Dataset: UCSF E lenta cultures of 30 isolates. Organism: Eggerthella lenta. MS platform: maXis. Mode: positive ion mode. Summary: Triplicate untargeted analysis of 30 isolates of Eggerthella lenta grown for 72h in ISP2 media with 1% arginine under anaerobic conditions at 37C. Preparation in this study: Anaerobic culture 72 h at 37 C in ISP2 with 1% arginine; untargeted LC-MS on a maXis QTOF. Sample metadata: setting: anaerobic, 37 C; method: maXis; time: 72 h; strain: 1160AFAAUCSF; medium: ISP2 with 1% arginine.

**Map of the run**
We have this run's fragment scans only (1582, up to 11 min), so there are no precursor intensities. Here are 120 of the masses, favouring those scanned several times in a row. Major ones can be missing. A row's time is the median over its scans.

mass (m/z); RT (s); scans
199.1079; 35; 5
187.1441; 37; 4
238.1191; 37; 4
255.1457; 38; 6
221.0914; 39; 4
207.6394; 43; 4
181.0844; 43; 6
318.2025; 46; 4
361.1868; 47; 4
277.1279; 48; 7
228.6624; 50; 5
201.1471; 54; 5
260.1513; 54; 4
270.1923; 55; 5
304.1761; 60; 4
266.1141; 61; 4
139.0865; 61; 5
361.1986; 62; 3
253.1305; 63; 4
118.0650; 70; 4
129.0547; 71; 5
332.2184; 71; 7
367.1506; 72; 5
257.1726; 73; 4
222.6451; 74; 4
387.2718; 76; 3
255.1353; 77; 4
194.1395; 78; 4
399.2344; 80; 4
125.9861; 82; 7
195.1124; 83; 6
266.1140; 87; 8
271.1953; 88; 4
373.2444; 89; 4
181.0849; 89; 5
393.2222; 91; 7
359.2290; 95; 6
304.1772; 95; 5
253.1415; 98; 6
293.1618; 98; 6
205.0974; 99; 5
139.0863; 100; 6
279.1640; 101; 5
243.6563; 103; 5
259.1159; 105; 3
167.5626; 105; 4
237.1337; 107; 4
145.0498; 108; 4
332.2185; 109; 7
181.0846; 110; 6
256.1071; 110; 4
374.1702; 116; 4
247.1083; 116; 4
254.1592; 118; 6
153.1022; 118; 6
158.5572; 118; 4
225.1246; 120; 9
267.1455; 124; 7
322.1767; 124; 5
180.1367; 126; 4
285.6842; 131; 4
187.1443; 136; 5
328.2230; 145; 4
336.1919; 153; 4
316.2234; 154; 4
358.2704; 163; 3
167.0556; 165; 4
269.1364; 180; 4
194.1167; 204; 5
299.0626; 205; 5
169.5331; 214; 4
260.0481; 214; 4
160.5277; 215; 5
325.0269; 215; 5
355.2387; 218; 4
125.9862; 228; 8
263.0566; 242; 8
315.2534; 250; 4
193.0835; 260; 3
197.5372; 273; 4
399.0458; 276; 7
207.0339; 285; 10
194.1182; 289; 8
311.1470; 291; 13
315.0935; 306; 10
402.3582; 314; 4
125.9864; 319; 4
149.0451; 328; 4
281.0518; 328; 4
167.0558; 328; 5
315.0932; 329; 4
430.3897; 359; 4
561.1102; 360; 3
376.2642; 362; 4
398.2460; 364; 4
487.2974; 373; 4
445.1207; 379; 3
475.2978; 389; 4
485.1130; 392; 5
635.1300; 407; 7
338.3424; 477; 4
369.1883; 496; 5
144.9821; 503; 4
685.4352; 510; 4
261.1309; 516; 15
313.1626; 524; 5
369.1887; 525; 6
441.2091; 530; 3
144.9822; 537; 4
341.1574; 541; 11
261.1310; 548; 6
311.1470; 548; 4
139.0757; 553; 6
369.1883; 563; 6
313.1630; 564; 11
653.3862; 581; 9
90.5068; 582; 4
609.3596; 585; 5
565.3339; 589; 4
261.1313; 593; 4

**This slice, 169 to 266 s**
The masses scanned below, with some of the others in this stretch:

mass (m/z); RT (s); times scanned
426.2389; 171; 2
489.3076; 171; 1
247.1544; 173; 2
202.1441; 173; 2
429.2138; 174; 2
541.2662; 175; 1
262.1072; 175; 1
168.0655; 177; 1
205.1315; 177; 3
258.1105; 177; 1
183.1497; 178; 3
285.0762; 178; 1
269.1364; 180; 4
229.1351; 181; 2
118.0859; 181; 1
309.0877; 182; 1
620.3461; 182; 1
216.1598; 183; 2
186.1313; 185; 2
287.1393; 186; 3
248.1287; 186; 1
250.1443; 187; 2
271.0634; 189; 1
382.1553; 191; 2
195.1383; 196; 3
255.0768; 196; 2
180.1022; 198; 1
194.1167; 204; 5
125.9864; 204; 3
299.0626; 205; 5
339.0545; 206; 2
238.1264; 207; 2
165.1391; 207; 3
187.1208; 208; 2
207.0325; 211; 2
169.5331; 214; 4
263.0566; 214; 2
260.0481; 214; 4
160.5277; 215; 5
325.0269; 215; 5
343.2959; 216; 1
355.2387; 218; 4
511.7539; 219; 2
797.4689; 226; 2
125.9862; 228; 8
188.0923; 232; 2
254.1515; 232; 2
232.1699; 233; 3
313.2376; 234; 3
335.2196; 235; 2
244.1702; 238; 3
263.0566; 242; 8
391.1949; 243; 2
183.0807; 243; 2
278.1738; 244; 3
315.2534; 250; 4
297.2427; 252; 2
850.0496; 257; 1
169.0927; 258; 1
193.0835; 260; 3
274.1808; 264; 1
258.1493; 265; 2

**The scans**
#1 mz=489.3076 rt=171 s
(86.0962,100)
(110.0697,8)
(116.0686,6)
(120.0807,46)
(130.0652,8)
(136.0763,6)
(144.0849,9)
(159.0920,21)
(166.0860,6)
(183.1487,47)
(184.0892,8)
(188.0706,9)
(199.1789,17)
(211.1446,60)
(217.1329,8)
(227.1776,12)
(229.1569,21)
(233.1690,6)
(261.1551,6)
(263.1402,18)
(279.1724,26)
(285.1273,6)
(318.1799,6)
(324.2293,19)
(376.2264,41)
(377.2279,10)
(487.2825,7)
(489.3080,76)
C26H41N4O5+; most likely C26H40N4O5 as [M+H]+. No structure assigned.
Peak assignments: 86.0962 C5H12N+; 120.0807 C8H10N+; 130.0652 C9H8N+; 136.0763 C8H10NO+; 159.0920 C10H11N2+; 166.0860 C9H12NO2+; 183.1487 C10H19N2O+; 188.0706 C11H10NO2+; 211.1446 C11H19N2O2+; 217.1329 C13H17N2O+; 229.1569 C14H19N3+•; 261.1551 C10H21N4O4+; 263.1402 C14H19N2O3+; 279.1724 C15H23N2O3+; 318.1799 C17H24N3O3+ loss of C9H17NO2; 324.2293 C17H30N3O3+ loss of C9H11NO2; 489.3080 C26H41N4O5+ (precursor)

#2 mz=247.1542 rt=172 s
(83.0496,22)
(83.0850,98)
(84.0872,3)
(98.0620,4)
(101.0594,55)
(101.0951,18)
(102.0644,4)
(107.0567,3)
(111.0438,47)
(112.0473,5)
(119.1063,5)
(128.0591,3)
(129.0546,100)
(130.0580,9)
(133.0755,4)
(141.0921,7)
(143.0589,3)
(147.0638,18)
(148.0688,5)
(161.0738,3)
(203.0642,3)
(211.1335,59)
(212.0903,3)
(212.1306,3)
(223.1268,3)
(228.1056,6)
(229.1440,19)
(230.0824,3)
C12H23O5+; most likely C12H22O5 as [M+H]+. No structure assigned.
Peak assignments: 83.0496 C5H7O+ loss of C7H16O4; 83.0850 C6H11+ loss of C6H12O5; 101.0594 C5H9O2+ loss of C7H14O3; 111.0438 C6H7O2+; 119.1063 C6H15O2+ loss of C6H8O3; 129.0546 C6H9O3+ loss of C6H14O2; 141.0921 C8H13O2+ loss of C4H10O3; 211.1335 C12H19O3+ loss of 2 H2O; 229.1440 C12H21O4+ loss of H2O
Chance of each structure for C12H22O5 [M+H]+: 6% 6-(6-hydroxyhexoxy)-6-oxohexanoic acid, O=C(O)CCCCC(=O)OCCCCCCO (in silico); 6% 6-(3-hydroxyhexoxy)-6-oxohexanoic acid, CCCC(O)CCOC(=O)CCCCC(=O)O; 4% 6-(4-hydroxyhexoxy)-6-oxohexanoic acid, CCC(O)CCCOC(=O)CCCCC(=O)O; 4% 6-(2-hydroxyhexoxy)-6-oxohexanoic acid, CCCCC(O)COC(=O)CCCCC(=O)O; 80% none of these

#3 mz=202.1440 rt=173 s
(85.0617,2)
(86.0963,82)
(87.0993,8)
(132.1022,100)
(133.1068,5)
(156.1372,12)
C10H20NO3+; most likely C10H19NO3 as [M+H]+. No structure assigned. Class: Carboxylic acids and derivatives.
Peak assignments: 86.0963 C5H12N+ loss of C5H8O3; 132.1022 C6H14NO2+ loss of C4H6O

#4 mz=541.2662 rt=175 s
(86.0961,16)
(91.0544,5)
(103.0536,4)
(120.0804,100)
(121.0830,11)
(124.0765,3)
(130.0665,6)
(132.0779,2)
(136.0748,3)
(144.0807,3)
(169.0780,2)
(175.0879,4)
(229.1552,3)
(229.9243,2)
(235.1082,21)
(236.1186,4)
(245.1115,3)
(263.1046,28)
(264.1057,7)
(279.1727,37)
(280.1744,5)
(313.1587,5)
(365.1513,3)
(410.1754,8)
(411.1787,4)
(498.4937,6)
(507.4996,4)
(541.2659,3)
C28H37N4O7+; most likely C28H36N4O7 as [M+H]+. No structure assigned.
Peak assignments: 86.0961 C5H12N+; 91.0544 C7H7+; 120.0804 C8H10N+; 175.0879 C10H11N2O+; 235.1082 C12H15N2O3+; 263.1046 C13H15N2O4+; 279.1727 C18H21N3+•; 313.1587 C23H21O+; 410.1754 C27H24NO3+; 541.2659 C28H37N4O7+ (precursor)

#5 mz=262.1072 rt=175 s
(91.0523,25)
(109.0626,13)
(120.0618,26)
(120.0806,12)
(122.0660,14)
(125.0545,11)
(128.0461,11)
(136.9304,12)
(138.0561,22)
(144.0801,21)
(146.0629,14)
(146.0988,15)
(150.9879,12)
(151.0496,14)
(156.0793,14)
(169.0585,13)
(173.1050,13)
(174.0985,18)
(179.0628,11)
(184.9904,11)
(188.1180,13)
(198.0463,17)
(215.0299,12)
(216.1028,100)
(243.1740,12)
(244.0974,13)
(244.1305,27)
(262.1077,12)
Ion formula probably C14H16NO4+.

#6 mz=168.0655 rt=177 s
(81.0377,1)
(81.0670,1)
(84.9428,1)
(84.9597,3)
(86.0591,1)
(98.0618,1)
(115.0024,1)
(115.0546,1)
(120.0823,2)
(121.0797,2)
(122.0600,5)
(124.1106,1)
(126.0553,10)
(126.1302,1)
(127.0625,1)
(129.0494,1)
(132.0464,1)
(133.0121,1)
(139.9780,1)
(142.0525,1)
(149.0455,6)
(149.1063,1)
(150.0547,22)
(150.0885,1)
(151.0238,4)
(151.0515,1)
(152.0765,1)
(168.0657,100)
C8H10NO3+; most likely C8H9NO3 as [M+H]+. No structure assigned.
Peak assignments: 122.0600 C7H8NO+ loss of CH2O2; 126.0553 C6H8NO2+ loss of C2H2O; 150.0547 C8H8NO2+ loss of H2O; 168.0657 C8H10NO3+ (precursor)

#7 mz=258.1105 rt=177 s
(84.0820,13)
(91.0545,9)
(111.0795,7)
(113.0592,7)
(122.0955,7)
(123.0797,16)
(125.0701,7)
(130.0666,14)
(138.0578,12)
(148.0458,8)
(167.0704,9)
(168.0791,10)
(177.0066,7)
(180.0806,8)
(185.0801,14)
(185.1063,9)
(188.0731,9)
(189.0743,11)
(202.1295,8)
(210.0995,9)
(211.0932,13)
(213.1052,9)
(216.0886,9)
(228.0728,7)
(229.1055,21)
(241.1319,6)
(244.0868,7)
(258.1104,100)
Composition C13H17NNaO3+; not identified further. Another ion of the same compound would help confirm this.

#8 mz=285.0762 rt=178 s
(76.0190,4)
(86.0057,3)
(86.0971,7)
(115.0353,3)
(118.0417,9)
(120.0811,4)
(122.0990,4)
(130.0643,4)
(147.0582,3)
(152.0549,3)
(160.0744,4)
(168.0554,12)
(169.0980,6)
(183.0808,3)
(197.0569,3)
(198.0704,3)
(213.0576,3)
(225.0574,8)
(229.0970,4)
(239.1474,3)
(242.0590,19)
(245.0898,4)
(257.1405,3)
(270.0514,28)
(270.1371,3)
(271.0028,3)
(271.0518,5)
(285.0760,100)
Small ions: 168.0554 C10H6N3+, 120.0811 C8H10N+, 86.0971 C5H12N+. Commonly read as 120.0811 (phenylalanine immonium), 86.0971 (leucine or isoleucine immonium), though other structures fit.

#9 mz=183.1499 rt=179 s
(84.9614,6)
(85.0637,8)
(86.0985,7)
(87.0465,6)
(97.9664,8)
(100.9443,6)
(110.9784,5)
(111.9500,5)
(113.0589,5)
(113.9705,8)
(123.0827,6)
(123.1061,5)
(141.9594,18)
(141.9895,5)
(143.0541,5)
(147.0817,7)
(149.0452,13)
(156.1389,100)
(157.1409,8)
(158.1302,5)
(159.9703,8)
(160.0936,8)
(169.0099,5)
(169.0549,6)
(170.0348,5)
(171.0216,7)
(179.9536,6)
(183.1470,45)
Ion formula probably C10H19N2O+.
Peak assignments: 156.1389 C9H18NO+ loss of HCN

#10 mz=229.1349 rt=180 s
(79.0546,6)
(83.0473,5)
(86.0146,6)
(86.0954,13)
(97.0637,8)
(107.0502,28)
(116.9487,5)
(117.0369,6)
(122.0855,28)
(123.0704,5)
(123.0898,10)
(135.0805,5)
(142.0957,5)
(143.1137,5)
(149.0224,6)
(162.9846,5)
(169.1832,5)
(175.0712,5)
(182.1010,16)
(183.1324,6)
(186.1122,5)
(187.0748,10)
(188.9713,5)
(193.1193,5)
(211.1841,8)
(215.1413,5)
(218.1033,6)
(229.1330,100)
Ion formula probably C14H17N2O+. A better scan would help confirm this.

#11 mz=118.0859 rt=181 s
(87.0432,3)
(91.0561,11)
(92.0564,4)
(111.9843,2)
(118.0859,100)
Composition C5H12NO2+; not identified further. A better scan would help confirm this.

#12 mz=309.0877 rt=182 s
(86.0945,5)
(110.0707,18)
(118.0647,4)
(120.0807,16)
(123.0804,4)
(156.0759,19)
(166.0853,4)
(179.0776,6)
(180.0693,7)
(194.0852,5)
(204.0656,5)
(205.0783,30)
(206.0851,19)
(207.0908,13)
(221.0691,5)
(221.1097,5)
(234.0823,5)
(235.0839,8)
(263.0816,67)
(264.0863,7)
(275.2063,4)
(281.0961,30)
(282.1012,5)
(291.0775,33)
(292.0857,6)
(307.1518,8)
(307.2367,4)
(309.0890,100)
C17H13N2O4+; most likely C17H12N2O4 as [M+H]+. No structure assigned.

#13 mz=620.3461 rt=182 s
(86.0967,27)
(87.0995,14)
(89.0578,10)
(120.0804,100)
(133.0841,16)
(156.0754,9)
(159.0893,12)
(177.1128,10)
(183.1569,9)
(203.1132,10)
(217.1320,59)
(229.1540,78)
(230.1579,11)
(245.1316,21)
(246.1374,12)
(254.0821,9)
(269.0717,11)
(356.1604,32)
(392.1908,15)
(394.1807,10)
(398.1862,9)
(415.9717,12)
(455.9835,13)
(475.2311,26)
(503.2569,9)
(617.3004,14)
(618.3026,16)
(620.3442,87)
Ion formula probably C34H46N5O6+. This spectrum alone may not be enough to confirm it.
Peak assignments: 86.0967 C5H12N+; 120.0804 C8H10N+; 203.1132 C7H15N4O3+; 245.1316 C19H17+; 246.1374 C14H18N2O2+•; 254.0821 C15H12NO3+; 356.1604 C19H22N3O4+; 398.1862 C25H24N3O2+; 503.2569 C30H35N2O5+ loss of C4H11N3O; 620.3442 C34H46N5O6+ (precursor)

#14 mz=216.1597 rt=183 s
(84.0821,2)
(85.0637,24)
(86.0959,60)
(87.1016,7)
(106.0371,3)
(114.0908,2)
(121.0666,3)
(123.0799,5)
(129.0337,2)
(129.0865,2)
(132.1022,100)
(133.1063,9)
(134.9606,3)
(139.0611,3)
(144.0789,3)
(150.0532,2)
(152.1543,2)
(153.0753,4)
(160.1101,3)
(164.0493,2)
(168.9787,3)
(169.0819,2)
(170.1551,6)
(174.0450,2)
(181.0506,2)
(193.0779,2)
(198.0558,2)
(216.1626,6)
C11H22NO3+; most likely C11H21NO3 as [M+H]+. No structure assigned. Class: Carboxylic acids and derivatives. A better scan would help confirm this.
Peak assignments: 86.0959 C5H12N+ loss of C6H10O3; 123.0799 C8H11O+; 132.1022 C6H14NO2+ loss of C5H8O; 170.1551 C10H20NO+ loss of CH2O2

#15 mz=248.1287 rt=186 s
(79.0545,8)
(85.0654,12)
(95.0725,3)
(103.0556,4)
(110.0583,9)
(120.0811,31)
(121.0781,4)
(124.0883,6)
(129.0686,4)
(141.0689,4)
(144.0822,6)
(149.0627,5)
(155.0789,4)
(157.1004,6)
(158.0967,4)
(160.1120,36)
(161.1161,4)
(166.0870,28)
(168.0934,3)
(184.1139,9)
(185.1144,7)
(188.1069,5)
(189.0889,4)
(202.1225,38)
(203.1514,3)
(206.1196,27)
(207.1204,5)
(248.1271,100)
C14H18NO3+; most likely C14H17NO3 as [M+H]+. No structure assigned. Class: Carboxylic acids and derivatives.
Peak assignments: 79.0545 C6H7+ loss of C8H11NO3; 85.0654 C5H9O+ loss of C9H9NO2; 120.0811 C8H10N+ loss of C6H8O3; 158.0967 C11H12N+ loss of C3H6O3; 160.1120 C11H14N+ loss of C3H4O3; 166.0870 C9H12NO2+ loss of C5H6O; 188.1069 C12H14NO+ loss of C2H4O2; 202.1225 C13H16NO+ loss of CH2O2; 248.1271 C14H18NO3+ (precursor)
Chance of each structure for C14H17NO3 [M+H]+: 13% 2-(3-methylbut-2-enoylamino)-3-phenylpropanoic acid, CC(C)=CC(=O)NC(Cc1ccccc1)C(=O)O; 10% 2-(4-oxopent-2-en-2-ylamino)-3-phenylpropanoic acid, CC(=O)C=C(C)NC(Cc1ccccc1)C(=O)O; 77% none of these

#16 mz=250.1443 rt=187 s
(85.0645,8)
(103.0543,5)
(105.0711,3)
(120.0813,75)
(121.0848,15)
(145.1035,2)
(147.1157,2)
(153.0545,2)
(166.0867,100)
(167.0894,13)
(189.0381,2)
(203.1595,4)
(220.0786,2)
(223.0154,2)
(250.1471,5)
Composition C14H20NO3+; not identified further. Class: Carboxylic acids and derivatives.
Peak assignments: 85.0645 C5H9O+ loss of C9H11NO2; 103.0543 C8H7+ loss of C6H13NO3; 120.0813 C8H10N+ loss of C6H10O3; 166.0867 C9H12NO2+ loss of C5H8O; 250.1471 C14H20NO3+ (precursor)

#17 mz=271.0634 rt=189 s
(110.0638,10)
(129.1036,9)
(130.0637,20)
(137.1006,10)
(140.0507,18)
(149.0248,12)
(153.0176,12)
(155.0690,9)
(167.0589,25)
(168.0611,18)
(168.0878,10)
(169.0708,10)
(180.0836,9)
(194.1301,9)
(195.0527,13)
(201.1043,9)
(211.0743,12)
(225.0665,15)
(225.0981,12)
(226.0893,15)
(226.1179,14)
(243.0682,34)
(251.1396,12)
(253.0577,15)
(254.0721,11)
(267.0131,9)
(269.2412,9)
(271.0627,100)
Losses from the precursor: CO to 243.0682. Small ions: 140.0507 C10H6N+.

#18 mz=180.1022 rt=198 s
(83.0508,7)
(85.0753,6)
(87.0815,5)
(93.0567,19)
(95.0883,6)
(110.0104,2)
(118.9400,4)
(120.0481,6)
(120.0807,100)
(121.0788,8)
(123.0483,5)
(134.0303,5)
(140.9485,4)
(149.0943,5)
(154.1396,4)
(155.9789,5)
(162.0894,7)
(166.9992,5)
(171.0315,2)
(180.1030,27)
C10H14NO2+; most likely C10H13NO2 as [M+H]+. No structure assigned.
Peak assignments: 87.0815 C5H11O+ loss of C5H3NO; 93.0567 C6H7N+•; 120.0807 C8H10N+ loss of C2H4O2; 180.1030 C10H14NO2+ (precursor)

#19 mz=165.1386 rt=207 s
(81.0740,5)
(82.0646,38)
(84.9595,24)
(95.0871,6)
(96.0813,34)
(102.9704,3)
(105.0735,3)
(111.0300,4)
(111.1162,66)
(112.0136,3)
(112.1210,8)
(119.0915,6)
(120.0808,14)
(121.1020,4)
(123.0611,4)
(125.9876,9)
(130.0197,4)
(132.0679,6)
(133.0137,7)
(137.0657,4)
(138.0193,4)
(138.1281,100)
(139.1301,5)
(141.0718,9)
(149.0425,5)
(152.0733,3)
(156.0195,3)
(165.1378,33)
C10H17N2+; most likely C10H16N2 as [M+H]+. No structure assigned.
Peak assignments: 82.0646 C5H8N+ loss of C5H9N; 96.0813 C6H10N+ loss of C4H7N; 111.1162 C8H15+ loss of C2H2N2; 120.0808 C8H10N+ loss of C2H7N; 121.1020 C9H13+ loss of CH4N2; 138.1281 C9H16N+ loss of HCN; 165.1378 C10H17N2+ (precursor)

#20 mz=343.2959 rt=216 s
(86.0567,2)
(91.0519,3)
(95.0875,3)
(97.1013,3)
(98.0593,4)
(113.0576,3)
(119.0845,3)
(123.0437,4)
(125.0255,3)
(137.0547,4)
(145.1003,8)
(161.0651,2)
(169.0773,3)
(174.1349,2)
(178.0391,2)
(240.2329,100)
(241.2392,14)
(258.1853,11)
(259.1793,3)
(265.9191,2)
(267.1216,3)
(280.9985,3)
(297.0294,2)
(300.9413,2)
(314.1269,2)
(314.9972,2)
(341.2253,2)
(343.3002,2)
Composition C19H39N2O3+; not identified further.
Peak assignments: 240.2329 C15H30NO+ loss of C4H9NO2; 343.3002 C19H39N2O3+ (precursor)

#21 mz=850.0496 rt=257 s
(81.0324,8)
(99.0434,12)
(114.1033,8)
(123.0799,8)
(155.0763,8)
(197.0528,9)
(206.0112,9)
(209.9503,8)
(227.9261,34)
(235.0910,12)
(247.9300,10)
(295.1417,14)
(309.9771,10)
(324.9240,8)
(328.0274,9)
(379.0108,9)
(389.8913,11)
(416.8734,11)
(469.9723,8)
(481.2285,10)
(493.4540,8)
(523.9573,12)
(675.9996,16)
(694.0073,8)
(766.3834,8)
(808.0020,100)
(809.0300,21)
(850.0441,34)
Losses from the precursor: C3H6 to 808.0020.

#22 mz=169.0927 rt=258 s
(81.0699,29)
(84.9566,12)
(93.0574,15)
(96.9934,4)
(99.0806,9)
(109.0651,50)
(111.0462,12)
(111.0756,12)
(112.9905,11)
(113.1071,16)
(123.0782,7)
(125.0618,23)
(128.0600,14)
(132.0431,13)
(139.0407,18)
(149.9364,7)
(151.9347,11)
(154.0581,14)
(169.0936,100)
Small ions: 113.1071 C6H13N2+.

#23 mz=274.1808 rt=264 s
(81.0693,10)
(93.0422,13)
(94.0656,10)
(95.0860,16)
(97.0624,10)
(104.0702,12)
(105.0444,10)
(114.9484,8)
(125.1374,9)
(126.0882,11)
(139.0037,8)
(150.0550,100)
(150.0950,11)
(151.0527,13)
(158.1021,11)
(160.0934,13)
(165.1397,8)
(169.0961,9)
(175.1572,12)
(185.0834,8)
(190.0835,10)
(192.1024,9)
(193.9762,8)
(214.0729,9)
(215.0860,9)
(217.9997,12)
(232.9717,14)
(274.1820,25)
C17H24NO2+; most likely C17H23NO2 as [M+H]+. No structure assigned.
Peak assignments: 81.0693 C6H9+ loss of C11H15NO2; 94.0656 C6H8N+ loss of C11H16O2; 95.0860 C7H11+ loss of C10H13NO2; 104.0702 C4H10NO2+ loss of C13H14; 150.0550 C8H8NO2+ loss of C9H16; 192.1024 C11H14NO2+ loss of C6H10; 274.1820 C17H24NO2+ (precursor)
Chance of each structure for C17H23NO2 [M+H]+: 10% Linalyl anthranilate, C=CC(C)(CCC=C(C)C)OC(=O)c1ccccc1N; 9% 7-Hydroxylbenzastatin J, CC(C)=CCCC(C)=CCc1cc(C(=O)O)ccc1N; 5% 3-[[(2E)-3,7-dimethylocta-2,6-dienyl]amino]benzoic acid, CC(C)=CCCC(C)=CCNc1cccc(C(=O)O)c1; 4% 4-[[(2E)-3,7-dimethylocta-2,6-dienyl]amino]benzoic acid, CC(C)=CCCC(C)=CCNc1ccc(C(=O)O)cc1; 72% none of these

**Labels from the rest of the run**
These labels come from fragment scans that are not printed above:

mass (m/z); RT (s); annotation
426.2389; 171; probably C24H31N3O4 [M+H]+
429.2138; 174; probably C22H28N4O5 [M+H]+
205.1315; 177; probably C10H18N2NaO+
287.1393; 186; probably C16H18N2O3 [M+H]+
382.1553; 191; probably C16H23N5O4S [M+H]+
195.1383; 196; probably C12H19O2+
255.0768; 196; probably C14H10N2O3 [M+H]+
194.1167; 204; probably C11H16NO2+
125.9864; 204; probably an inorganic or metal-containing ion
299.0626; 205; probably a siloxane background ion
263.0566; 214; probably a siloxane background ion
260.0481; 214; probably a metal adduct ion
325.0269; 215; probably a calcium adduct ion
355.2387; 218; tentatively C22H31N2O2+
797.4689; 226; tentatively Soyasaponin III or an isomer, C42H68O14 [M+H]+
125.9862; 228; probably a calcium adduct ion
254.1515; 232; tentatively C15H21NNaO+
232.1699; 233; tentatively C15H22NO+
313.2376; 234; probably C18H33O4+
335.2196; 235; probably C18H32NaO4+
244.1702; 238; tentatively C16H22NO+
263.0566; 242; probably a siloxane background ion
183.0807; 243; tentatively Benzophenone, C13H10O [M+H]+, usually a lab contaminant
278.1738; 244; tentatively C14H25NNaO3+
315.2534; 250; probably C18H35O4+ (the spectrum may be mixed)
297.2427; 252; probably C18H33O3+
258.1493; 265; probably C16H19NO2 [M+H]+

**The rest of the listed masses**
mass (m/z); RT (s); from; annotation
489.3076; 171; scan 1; probably C26H40N4O5 [M+H]+
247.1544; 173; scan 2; probably C12H22O5 [M+H]+
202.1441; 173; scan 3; probably C10H19NO3 [M+H]+
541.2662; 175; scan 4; probably C28H36N4O7 [M+H]+
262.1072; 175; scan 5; tentatively C14H16NO4+
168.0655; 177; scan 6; probably C8H9NO3 [M+H]+
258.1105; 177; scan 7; probably C13H17NNaO3+
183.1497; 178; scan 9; tentatively C10H19N2O+
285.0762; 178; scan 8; unknown
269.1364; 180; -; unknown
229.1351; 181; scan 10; tentatively C14H17N2O+
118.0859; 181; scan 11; probably C5H12NO2+
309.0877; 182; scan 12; probably C17H12N2O4 [M+H]+
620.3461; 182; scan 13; tentatively C34H46N5O6+
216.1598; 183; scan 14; probably C11H21NO3 [M+H]+
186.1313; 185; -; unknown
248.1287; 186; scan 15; probably C14H17NO3 [M+H]+
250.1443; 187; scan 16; C14H20NO3+
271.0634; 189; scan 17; unknown
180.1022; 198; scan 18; probably C10H13NO2 [M+H]+
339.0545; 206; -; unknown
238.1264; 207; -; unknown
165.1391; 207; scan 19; probably C10H16N2 [M+H]+
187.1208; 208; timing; probably [M+Na]+ of the molecule that gives 165.1391 (C10H16N2)
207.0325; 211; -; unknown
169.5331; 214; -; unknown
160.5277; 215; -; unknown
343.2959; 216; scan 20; C19H39N2O3+
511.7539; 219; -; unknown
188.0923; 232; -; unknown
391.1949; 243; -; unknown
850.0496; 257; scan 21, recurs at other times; unknown (perhaps background, or a peak's tail)
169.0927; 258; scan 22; unknown
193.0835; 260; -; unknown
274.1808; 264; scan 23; probably C17H23NO2 [M+H]+

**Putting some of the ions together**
- At 207 s, 2 masses probably come from one molecule, C10H16N2: 165.1391 [M+H]+ and 187.1208 [M+Na]+.